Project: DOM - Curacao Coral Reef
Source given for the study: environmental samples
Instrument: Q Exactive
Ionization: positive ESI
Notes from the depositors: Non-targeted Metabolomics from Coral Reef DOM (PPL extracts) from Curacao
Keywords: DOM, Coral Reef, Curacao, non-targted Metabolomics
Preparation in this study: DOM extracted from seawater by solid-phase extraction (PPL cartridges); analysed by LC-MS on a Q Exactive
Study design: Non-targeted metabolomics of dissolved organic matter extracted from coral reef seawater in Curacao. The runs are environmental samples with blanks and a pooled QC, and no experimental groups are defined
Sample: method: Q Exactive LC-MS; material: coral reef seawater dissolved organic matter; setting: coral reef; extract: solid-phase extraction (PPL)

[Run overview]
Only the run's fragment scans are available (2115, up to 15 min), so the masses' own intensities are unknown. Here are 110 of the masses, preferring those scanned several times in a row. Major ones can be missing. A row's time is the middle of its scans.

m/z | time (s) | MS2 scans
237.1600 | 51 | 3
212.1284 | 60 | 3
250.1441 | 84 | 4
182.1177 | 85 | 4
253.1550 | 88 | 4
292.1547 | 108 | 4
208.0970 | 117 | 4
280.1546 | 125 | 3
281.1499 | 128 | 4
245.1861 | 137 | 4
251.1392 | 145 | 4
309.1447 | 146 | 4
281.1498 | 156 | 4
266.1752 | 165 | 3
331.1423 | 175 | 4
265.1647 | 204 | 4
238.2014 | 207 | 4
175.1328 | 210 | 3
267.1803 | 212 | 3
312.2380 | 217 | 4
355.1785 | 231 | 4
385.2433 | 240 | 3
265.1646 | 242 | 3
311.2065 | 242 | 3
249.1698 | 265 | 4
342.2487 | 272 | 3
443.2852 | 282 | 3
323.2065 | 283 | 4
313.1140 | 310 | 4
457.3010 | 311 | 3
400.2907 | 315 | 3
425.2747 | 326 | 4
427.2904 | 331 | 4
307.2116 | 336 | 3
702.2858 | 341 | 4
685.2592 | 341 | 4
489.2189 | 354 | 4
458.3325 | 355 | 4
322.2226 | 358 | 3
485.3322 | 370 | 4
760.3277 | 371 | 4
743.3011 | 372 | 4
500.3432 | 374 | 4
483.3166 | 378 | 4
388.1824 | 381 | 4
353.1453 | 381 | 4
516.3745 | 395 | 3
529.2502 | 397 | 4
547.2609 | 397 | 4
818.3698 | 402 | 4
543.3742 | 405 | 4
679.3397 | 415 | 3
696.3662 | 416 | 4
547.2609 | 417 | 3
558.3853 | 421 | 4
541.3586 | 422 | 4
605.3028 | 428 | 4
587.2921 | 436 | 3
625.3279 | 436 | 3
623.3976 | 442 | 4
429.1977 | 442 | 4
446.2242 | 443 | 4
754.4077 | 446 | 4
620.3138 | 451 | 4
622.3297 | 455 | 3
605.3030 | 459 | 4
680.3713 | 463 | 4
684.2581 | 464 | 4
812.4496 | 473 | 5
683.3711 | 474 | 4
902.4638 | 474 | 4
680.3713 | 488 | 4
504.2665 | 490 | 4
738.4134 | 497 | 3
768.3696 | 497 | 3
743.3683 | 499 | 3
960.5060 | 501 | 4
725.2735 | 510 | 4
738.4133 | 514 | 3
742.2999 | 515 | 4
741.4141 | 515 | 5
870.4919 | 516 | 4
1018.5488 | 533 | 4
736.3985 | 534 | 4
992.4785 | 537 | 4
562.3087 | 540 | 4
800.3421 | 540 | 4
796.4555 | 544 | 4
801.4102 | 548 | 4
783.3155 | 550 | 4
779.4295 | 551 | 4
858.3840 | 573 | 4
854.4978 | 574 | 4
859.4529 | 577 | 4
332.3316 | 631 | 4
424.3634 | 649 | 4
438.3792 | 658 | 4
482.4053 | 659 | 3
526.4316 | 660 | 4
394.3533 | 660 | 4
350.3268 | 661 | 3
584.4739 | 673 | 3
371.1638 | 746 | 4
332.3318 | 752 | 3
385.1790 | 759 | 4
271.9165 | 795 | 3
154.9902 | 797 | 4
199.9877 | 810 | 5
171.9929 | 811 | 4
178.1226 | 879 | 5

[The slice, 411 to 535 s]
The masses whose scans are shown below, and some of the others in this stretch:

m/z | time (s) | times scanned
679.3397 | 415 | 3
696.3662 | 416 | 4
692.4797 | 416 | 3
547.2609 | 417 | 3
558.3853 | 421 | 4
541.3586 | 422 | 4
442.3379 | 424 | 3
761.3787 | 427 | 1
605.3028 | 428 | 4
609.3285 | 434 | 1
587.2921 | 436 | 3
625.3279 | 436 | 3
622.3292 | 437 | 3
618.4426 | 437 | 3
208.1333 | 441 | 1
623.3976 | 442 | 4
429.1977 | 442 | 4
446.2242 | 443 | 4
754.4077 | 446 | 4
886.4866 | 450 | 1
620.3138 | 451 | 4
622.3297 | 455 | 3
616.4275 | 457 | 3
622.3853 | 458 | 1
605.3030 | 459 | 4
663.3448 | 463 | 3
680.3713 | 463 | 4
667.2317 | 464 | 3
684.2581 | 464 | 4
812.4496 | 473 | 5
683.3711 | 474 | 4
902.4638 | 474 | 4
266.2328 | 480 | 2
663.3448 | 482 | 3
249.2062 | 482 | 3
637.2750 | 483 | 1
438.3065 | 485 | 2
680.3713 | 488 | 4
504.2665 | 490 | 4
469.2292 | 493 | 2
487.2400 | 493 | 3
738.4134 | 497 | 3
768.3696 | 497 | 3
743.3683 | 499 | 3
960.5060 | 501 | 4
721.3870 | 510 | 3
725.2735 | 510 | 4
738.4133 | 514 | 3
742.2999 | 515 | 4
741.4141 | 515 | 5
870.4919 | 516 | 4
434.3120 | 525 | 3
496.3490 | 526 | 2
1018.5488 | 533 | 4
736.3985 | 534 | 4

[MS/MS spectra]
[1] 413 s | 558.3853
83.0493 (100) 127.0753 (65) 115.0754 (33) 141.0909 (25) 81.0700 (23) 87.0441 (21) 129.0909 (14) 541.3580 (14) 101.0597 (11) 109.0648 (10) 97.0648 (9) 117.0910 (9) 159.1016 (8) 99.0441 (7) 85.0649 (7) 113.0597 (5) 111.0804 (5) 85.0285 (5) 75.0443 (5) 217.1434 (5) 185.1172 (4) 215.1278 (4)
Likely formula C26H52O11 ([M+NH4]+, ion C26H56NO11+). Estimated probability 0.95.
Annotated peaks: 75.0443 C3H7O2+; 81.0700 C6H9+; 83.0493 C5H7O+; 85.0285 C4H5O2+; 85.0649 C5H9O+; 87.0441 C4H7O2+; 97.0648 C6H9O+; 99.0441 C5H7O2+; 101.0597 C5H9O2+; 109.0648 C7H9O+; 111.0804 C7H11O+; 113.0597 C6H9O2+; 115.0754 C6H11O2+; 117.0910 C6H13O2+; 127.0753 C7H11O2+; 129.0909 C7H13O2+; 141.0909 C8H13O2+; 159.1016 C8H15O3+; 185.1172 C10H17O3+; 215.1278 C11H19O4+; 217.1434 C11H21O4+; 541.3580 C26H53O11+ (NH3 lost)

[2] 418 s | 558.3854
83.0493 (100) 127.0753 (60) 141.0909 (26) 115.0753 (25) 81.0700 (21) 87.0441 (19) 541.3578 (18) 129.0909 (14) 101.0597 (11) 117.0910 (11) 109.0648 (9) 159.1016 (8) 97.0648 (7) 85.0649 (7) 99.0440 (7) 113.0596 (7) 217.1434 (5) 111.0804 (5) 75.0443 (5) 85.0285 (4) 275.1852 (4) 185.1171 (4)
Likely formula C26H52O11 ([M+NH4]+, ion C26H56NO11+). Estimated probability 0.95.
Annotated peaks: 75.0443 C3H7O2+; 81.0700 C6H9+; 83.0493 C5H7O+; 85.0649 C5H9O+; 87.0441 C4H7O2+; 97.0648 C6H9O+; 99.0440 C5H7O2+; 101.0597 C5H9O2+; 109.0648 C7H9O+; 111.0804 C7H11O+; 113.0596 C6H9O2+; 115.0753 C6H11O2+; 117.0910 C6H13O2+; 127.0753 C7H11O2+; 129.0909 C7H13O2+; 141.0909 C8H13O2+; 159.1016 C8H15O3+; 217.1434 C11H21O4+; 541.3578 C26H53O11+ (NH3 lost)

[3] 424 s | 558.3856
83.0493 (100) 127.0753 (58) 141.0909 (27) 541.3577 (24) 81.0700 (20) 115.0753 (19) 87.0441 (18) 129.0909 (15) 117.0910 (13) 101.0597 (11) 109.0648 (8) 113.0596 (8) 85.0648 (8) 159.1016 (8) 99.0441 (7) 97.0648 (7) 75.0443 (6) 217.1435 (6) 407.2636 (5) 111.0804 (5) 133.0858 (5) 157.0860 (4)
Likely formula C26H52O11 ([M+NH4]+, ion C26H56NO11+). Estimated probability 0.95.
Annotated peaks: 75.0443 C3H7O2+; 81.0700 C6H9+; 83.0493 C5H7O+; 85.0648 C5H9O+; 87.0441 C4H7O2+; 97.0648 C6H9O+; 99.0441 C5H7O2+; 101.0597 C5H9O2+; 109.0648 C7H9O+; 111.0804 C7H11O+; 113.0596 C6H9O2+; 115.0753 C6H11O2+; 117.0910 C6H13O2+; 127.0753 C7H11O2+; 129.0909 C7H13O2+; 133.0858 C6H13O3+; 141.0909 C8H13O2+; 157.0860 C8H13O3+; 159.1016 C8H15O3+; 217.1435 C11H21O4+; 541.3577 C26H53O11+ (NH3 lost)

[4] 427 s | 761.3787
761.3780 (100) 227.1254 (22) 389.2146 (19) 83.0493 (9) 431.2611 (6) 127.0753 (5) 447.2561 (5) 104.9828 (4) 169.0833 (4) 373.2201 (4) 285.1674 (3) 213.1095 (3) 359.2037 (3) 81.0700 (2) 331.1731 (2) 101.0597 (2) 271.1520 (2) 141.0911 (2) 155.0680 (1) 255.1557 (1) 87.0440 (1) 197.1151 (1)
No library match. No formula scored well. Small ions: 141.0911 C8H13O2+, 101.0597 C5H9O2+, 87.0440 C4H7O2+, 83.0493 C5H7O+, 81.0700 C6H9+.

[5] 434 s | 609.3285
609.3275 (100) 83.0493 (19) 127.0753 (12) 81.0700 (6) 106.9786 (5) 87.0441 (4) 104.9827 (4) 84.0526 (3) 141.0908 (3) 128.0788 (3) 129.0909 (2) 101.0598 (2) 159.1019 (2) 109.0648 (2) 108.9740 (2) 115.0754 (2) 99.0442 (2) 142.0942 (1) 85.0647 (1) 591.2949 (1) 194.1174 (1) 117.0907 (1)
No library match. No formula scored well. Small ions: 159.1019 C8H15O3+, 115.0754 C6H11O2+, 109.0648 C7H9O+, 101.0598 C5H9O2+, 99.0442 C5H7O2+, 87.0441 C4H7O2+, 83.0493 C5H7O+, 81.0700 C6H9+.

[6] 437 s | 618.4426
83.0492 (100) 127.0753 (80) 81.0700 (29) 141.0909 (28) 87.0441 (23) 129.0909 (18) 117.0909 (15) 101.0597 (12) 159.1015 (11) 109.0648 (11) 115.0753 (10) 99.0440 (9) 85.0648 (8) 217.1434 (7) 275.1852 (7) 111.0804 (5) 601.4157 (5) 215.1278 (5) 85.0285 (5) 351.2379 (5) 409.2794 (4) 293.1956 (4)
Likely formula C29H60O12 ([M+NH4]+, ion C29H64NO12+). Estimated probability 0.95.
Annotated peaks: 81.0700 C6H9+; 83.0492 C5H7O+; 85.0285 C4H5O2+; 85.0648 C5H9O+; 87.0441 C4H7O2+; 99.0440 C5H7O2+; 101.0597 C5H9O2+; 109.0648 C7H9O+; 111.0804 C7H11O+; 115.0753 C6H11O2+; 117.0909 C6H13O2+; 127.0753 C7H11O2+; 129.0909 C7H13O2+; 141.0909 C8H13O2+; 159.1015 C8H15O3+; 215.1278 C11H19O4+; 217.1434 C11H21O4+; 275.1852 C14H27O5+; 293.1956 C14H29O6+; 601.4157 C29H61O12+ (NH3 lost)

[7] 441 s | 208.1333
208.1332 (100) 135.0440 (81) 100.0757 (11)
Composition C12H18NO2+; not identified further. Estimated probability 1.00.
Annotated peaks: 100.0757 C5H10NO+ (C7H8O lost); 135.0440 C8H7O2+ (C4H11N lost); 208.1332 C12H18NO2+ precursor

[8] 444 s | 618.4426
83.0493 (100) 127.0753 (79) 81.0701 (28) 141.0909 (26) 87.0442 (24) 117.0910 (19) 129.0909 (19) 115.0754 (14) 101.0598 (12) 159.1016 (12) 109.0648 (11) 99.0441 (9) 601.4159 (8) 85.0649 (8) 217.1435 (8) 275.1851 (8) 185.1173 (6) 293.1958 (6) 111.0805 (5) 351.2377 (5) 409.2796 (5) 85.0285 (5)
Likely formula C29H60O12 ([M+NH4]+, ion C29H64NO12+). Estimated probability 0.95.
Annotated peaks: 81.0701 C6H9+; 83.0493 C5H7O+; 85.0285 C4H5O2+; 85.0649 C5H9O+; 87.0442 C4H7O2+; 99.0441 C5H7O2+; 101.0598 C5H9O2+; 109.0648 C7H9O+; 111.0805 C7H11O+; 115.0754 C6H11O2+; 117.0910 C6H13O2+; 127.0753 C7H11O2+; 129.0909 C7H13O2+; 141.0909 C8H13O2+; 159.1016 C8H15O3+; 185.1173 C10H17O3+; 217.1435 C11H21O4+; 275.1851 C14H27O5+; 293.1958 C14H29O6+; 601.4159 C29H61O12+ (NH3 lost)

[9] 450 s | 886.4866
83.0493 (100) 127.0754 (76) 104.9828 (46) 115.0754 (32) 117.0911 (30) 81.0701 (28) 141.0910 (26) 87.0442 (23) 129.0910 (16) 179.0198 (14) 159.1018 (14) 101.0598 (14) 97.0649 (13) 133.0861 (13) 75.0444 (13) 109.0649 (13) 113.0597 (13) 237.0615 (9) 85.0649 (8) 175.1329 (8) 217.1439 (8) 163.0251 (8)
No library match. No formula scored well. Small ions: 159.1018 C8H15O3+, 141.0910 C8H13O2+, 133.0861 C6H13O3+, 129.0910 C7H13O2+, 127.0754 C7H11O2+, 117.0911 C6H13O2+, 115.0754 C6H11O2+, 113.0597 C6H9O2+, 109.0649 C7H9O+, 101.0598 C5H9O2+, 97.0649 C6H9O+, 87.0442 C4H7O2+, 85.0649 C5H9O+, 83.0493 C5H7O+, 81.0701 C6H9+, 75.0444 C3H7O2+.

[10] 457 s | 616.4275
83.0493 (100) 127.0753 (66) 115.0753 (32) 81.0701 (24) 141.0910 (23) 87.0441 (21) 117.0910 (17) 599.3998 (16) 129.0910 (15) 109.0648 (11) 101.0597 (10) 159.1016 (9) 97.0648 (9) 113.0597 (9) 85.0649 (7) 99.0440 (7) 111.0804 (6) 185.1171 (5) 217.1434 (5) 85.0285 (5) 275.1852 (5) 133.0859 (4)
Likely formula C29H58O12 ([M+NH4]+, ion C29H62NO12+). Estimated probability 0.95.
Annotated peaks: 81.0701 C6H9+; 83.0493 C5H7O+; 85.0285 C4H5O2+; 85.0649 C5H9O+; 87.0441 C4H7O2+; 97.0648 C6H9O+; 99.0440 C5H7O2+; 101.0597 C5H9O2+; 109.0648 C7H9O+; 111.0804 C7H11O+; 113.0597 C6H9O2+; 115.0753 C6H11O2+; 117.0910 C6H13O2+; 127.0753 C7H11O2+; 129.0910 C7H13O2+; 133.0859 C6H13O3+; 141.0910 C8H13O2+; 159.1016 C8H15O3+; 185.1171 C10H17O3+; 217.1434 C11H21O4+; 275.1852 C14H27O5+; 599.3998 C29H59O12+ (NH3 lost)

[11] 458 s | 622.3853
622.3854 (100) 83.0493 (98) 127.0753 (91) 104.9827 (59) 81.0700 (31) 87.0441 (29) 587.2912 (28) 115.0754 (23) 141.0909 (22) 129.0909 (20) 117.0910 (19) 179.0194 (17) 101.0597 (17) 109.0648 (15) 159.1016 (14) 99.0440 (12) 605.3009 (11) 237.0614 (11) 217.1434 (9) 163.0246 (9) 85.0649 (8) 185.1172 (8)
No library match. Candidate ion formulas, none certain: C36H52N3O6+ 0.17. Small ions: 159.1016 C8H15O3+, 115.0754 C6H11O2+, 109.0648 C7H9O+, 101.0597 C5H9O2+, 99.0440 C5H7O2+, 87.0441 C4H7O2+, 85.0649 C5H9O+, 83.0493 C5H7O+, 81.0700 C6H9+.

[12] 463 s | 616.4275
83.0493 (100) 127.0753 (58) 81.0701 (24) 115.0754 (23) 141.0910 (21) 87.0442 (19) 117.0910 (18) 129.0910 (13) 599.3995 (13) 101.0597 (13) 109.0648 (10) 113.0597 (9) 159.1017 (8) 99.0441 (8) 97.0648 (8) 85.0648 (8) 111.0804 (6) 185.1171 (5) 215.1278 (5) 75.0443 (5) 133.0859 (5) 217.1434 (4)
Likely formula C29H58O12 ([M+NH4]+, ion C29H62NO12+). Estimated probability 0.95.
Annotated peaks: 75.0443 C3H7O2+; 81.0701 C6H9+; 83.0493 C5H7O+; 85.0648 C5H9O+; 87.0442 C4H7O2+; 97.0648 C6H9O+; 99.0441 C5H7O2+; 101.0597 C5H9O2+; 109.0648 C7H9O+; 111.0804 C7H11O+; 113.0597 C6H9O2+; 115.0754 C6H11O2+; 117.0910 C6H13O2+; 127.0753 C7H11O2+; 129.0910 C7H13O2+; 133.0859 C6H13O3+; 141.0910 C8H13O2+; 159.1017 C8H15O3+; 185.1171 C10H17O3+; 215.1278 C11H19O4+; 217.1434 C11H21O4+; 599.3995 C29H59O12+ (NH3 lost)

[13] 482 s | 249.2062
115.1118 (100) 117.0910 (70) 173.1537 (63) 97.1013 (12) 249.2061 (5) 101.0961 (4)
Composition C13H29O4+; not identified further. Estimated probability 1.00.
Annotated peaks: 97.1013 C7H13+; 101.0961 C6H13O+ (C7H16O3 lost); 115.1118 C7H15O+ (C6H14O3 lost); 117.0910 C6H13O2+ (C7H16O2 lost); 173.1537 C10H21O2+ (C3H8O2 lost); 249.2061 C13H29O4+ precursor

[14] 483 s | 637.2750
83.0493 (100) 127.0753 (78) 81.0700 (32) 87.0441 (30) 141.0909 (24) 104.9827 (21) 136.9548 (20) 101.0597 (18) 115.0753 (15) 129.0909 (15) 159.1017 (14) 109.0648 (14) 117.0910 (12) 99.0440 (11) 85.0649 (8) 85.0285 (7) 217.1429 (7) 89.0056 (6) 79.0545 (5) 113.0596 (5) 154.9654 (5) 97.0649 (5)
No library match. No formula scored well. Small ions: 159.1017 C8H15O3+, 117.0910 C6H13O2+, 109.0648 C7H9O+, 101.0597 C5H9O2+, 97.0649 C6H9O+, 87.0441 C4H7O2+, 85.0649 C5H9O+, 85.0285 C4H5O2+, 83.0493 C5H7O+, 81.0700 C6H9+, 79.0545 C6H7+.

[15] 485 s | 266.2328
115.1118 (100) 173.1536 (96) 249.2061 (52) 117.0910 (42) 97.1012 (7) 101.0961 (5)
[M+NH4]+ of C13H28O4, probably Tri(propylene glycol) butyl ether, CCCCOCC(C)OCC(C)OCC(C)O. Estimated probability 0.71.
Annotated peaks: 97.1012 C7H13+; 101.0961 C6H13O+; 115.1118 C7H15O+ (*C(C)COCCCC); 117.0910 C6H13O2+ (*CC(C)OCC(C)O); 173.1536 C10H21O2+ (*C(C)COC(C)COCCCC); 249.2061 C13H29O4+ (NH3 lost)
Ranked candidates for C13H28O4 [M+NH4]+: Tri(propylene glycol) butyl ether, CCCCOCC(C)OCC(C)OCC(C)O 0.71; 3-[3-(3-butoxypropoxy)propoxy]propan-1-ol, CCCCOCCCOCCCOCCCO 0.08; something else 0.21

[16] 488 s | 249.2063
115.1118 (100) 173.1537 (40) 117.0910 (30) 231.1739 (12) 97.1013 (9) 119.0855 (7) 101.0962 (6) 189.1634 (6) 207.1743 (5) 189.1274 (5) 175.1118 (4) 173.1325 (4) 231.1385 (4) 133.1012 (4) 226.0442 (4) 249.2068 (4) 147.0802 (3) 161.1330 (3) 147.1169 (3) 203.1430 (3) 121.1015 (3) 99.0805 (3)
Elutes with scan 15, and together they fit one molecule, C13H28O4, as [M+NH4]+ there and [M+H]+ here. So this ion is probably C13H29O4+.
Annotated peaks: 97.1013 C7H13+; 101.0962 C6H13O+ (C7H16O3 lost); 115.1118 C7H15O+ (C6H14O3 lost); 117.0910 C6H13O2+ (C7H16O2 lost); 119.0855 C9H11+; 133.1012 C10H13+; 173.1537 C10H21O2+ (C3H8O2 lost); 249.2068 C13H29O4+ precursor

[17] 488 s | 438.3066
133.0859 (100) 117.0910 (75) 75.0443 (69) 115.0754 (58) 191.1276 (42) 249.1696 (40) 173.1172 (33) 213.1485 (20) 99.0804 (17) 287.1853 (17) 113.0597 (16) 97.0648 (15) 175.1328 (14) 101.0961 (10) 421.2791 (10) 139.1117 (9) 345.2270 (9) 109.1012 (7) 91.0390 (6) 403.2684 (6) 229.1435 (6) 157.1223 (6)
Likely formula C21H40O8 ([M+NH4]+, ion C21H44NO8+). Estimated probability 0.99.
Annotated peaks: 75.0443 C3H7O2+; 91.0390 C3H7O3+; 97.0648 C6H9O+; 99.0804 C6H11O+; 101.0961 C6H13O+; 109.1012 C8H13+; 113.0597 C6H9O2+; 115.0754 C6H11O2+; 117.0910 C6H13O2+; 133.0859 C6H13O3+; 139.1117 C9H15O+; 157.1223 C9H17O2+; 173.1172 C9H17O3+; 175.1328 C9H19O3+; 191.1276 C9H19O4+; 213.1485 C12H21O3+; 229.1435 C12H21O4+; 249.1696 C12H25O5+ (C9H19NO3 lost); 345.2270 C18H33O6+; 403.2684 C21H39O7+ (H2O + NH3 lost); 421.2791 C21H41O8+ (NH3 lost)

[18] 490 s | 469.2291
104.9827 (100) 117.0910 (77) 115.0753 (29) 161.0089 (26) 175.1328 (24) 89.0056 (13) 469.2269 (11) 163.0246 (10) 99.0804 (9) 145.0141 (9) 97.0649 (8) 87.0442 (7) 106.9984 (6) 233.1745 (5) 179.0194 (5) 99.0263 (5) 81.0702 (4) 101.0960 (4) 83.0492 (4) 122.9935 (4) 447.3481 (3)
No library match. No formula scored well. Small ions: 97.0649 C6H9O+, 87.0442 C4H7O2+.

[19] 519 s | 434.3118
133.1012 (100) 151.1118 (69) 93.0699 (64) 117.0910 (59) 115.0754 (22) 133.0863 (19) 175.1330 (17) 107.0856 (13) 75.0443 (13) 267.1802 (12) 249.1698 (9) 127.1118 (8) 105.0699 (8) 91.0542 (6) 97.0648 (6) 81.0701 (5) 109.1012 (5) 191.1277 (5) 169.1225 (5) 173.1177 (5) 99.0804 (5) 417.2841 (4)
Likely formula C22H40O7 ([M+NH4]+, ion C22H44NO7+). Estimated probability 0.99.
Annotated peaks: 75.0443 C3H7O2+; 81.0701 C6H9+; 91.0542 C7H7+; 93.0699 C7H9+; 97.0648 C6H9O+; 99.0804 C6H11O+; 105.0699 C8H9+; 107.0856 C8H11+; 109.1012 C8H13+; 115.0754 C6H11O2+; 117.0910 C6H13O2+; 127.1118 C8H15O+; 133.0863 C6H13O3+; 133.1012 C10H13+; 151.1118 C10H15O+; 169.1225 C10H17O2+; 173.1177 C9H17O3+; 175.1330 C9H19O3+; 191.1277 C9H19O4+; 249.1698 C12H25O5+ (C10H19NO2 lost); 267.1802 C12H27O6+ (C10H17NO lost); 417.2841 C22H41O7+ (NH3 lost)

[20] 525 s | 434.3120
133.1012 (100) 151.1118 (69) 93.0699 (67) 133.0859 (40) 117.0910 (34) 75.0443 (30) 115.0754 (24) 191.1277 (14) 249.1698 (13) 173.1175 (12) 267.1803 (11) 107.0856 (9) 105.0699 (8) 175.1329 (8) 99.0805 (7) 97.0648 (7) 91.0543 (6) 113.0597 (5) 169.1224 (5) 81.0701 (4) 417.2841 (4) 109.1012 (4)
Likely formula C22H40O7 ([M+NH4]+, ion C22H44NO7+). Estimated probability 0.99.
Annotated peaks: 75.0443 C3H7O2+; 81.0701 C6H9+; 91.0543 C7H7+; 93.0699 C7H9+; 97.0648 C6H9O+; 99.0805 C6H11O+; 105.0699 C8H9+; 107.0856 C8H11+; 113.0597 C6H9O2+; 115.0754 C6H11O2+; 117.0910 C6H13O2+; 133.0859 C6H13O3+; 133.1012 C10H13+; 151.1118 C10H15O+; 169.1224 C10H17O2+; 173.1175 C9H17O3+; 175.1329 C9H19O3+; 191.1277 C9H19O4+; 249.1698 C12H25O5+ (C10H19NO2 lost); 267.1803 C12H27O6+ (C10H17NO lost); 417.2841 C22H41O7+ (NH3 lost)

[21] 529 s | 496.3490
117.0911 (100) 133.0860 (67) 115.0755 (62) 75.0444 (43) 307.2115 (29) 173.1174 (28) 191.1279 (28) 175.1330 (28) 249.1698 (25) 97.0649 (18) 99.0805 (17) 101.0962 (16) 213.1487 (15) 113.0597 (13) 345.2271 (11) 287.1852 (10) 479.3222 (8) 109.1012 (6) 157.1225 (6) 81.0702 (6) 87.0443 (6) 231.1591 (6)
Likely formula C24H46O9 ([M+NH4]+, ion C24H50NO9+). Estimated probability 0.98.
Annotated peaks: 75.0444 C3H7O2+; 81.0702 C6H9+; 87.0443 C4H7O2+; 97.0649 C6H9O+; 99.0805 C6H11O+; 101.0962 C6H13O+; 109.1012 C8H13+; 113.0597 C6H9O2+; 115.0755 C6H11O2+; 117.0911 C6H13O2+; 133.0860 C6H13O3+; 157.1225 C9H17O2+; 173.1174 C9H17O3+; 175.1330 C9H19O3+; 191.1279 C9H19O4+; 213.1487 C12H21O3+; 231.1591 C12H23O4+; 249.1698 C12H25O5+; 307.2115 C15H31O6+ (C9H19NO3 lost); 479.3222 C24H47O9+ (NH3 lost)

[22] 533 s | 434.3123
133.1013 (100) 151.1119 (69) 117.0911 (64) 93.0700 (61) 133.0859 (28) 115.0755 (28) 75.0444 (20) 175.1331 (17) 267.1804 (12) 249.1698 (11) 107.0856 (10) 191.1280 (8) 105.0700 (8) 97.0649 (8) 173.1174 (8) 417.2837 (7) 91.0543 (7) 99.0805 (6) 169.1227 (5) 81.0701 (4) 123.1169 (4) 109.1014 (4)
Likely formula C22H40O7 ([M+NH4]+, ion C22H44NO7+). Estimated probability 0.99.
Annotated peaks: 75.0444 C3H7O2+; 81.0701 C6H9+; 91.0543 C7H7+; 93.0700 C7H9+; 97.0649 C6H9O+; 99.0805 C6H11O+; 105.0700 C8H9+; 107.0856 C8H11+; 109.1014 C8H13+; 115.0755 C6H11O2+; 117.0911 C6H13O2+; 123.1169 C9H15+; 133.0859 C6H13O3+; 133.1013 C10H13+; 151.1119 C10H15O+; 169.1227 C10H17O2+; 173.1174 C9H17O3+; 175.1331 C9H19O3+; 191.1280 C9H19O4+; 249.1698 C12H25O5+ (C10H19NO2 lost); 267.1804 C12H27O6+ (C10H17NO lost); 417.2837 C22H41O7+ (NH3 lost)

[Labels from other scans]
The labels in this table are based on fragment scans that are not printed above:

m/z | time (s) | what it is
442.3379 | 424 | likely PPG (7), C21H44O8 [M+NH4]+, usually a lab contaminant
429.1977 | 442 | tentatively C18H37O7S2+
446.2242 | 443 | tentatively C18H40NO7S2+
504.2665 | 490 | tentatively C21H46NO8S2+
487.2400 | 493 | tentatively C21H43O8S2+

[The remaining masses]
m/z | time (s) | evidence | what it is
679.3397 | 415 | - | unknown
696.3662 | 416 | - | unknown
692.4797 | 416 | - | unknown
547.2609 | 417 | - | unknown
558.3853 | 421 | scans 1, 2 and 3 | probably C26H52O11 [M+NH4]+
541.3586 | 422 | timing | probably [M+H]+ of the molecule that gives 558.3853 (C26H52O11)
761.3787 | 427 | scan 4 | unknown
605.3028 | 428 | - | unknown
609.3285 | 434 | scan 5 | unknown
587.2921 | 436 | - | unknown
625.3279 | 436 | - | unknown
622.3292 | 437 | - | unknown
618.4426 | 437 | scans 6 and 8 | probably C29H60O12 [M+NH4]+
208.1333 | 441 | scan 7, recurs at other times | C12H18NO2+ (perhaps background, or a peak's tail)
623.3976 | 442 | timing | probably [M+Na]+ of the molecule that gives 618.4426 (C29H60O12)
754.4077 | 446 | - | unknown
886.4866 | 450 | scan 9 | unknown
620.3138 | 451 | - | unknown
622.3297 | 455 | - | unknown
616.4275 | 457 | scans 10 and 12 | probably C29H58O12 [M+NH4]+
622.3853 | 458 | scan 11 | unknown
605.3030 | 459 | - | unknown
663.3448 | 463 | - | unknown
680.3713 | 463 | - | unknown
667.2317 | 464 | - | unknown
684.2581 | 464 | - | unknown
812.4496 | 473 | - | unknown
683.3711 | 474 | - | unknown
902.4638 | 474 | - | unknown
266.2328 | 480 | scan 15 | likely Tri(propylene glycol) butyl ether, C13H28O4 [M+NH4]+, usually a lab contaminant
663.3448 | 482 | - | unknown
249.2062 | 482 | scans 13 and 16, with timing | probably [M+H]+ of the molecule that gives 266.2328 (likely Tri(propylene glycol) butyl ether), usually a lab contaminant
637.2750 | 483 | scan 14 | unknown
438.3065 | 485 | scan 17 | probably C21H40O8 [M+NH4]+
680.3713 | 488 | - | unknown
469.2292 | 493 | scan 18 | unknown
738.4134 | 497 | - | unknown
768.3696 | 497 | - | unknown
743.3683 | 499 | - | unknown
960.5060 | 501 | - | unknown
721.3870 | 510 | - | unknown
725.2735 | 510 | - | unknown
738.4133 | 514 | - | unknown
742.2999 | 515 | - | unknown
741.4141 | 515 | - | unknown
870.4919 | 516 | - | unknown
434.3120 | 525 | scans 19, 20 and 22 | probably C22H40O7 [M+NH4]+
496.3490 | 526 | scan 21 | probably C24H46O9 [M+NH4]+
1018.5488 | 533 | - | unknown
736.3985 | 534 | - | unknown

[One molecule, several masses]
- At 421 s, 2 masses probably come from one molecule, C26H52O11: 558.3853 [M+NH4]+ and 541.3586 [M+H]+.
- At 437 s, 2 masses probably come from one molecule, C29H60O12: 618.4426 [M+NH4]+ and 623.3976 [M+Na]+.
- At 480 s, 2 masses probably come from one molecule, likely Tri(propylene glycol) butyl ether (C13H28O4), usually a lab contaminant: 266.2328 [M+NH4]+ and 249.2062 [M+H]+.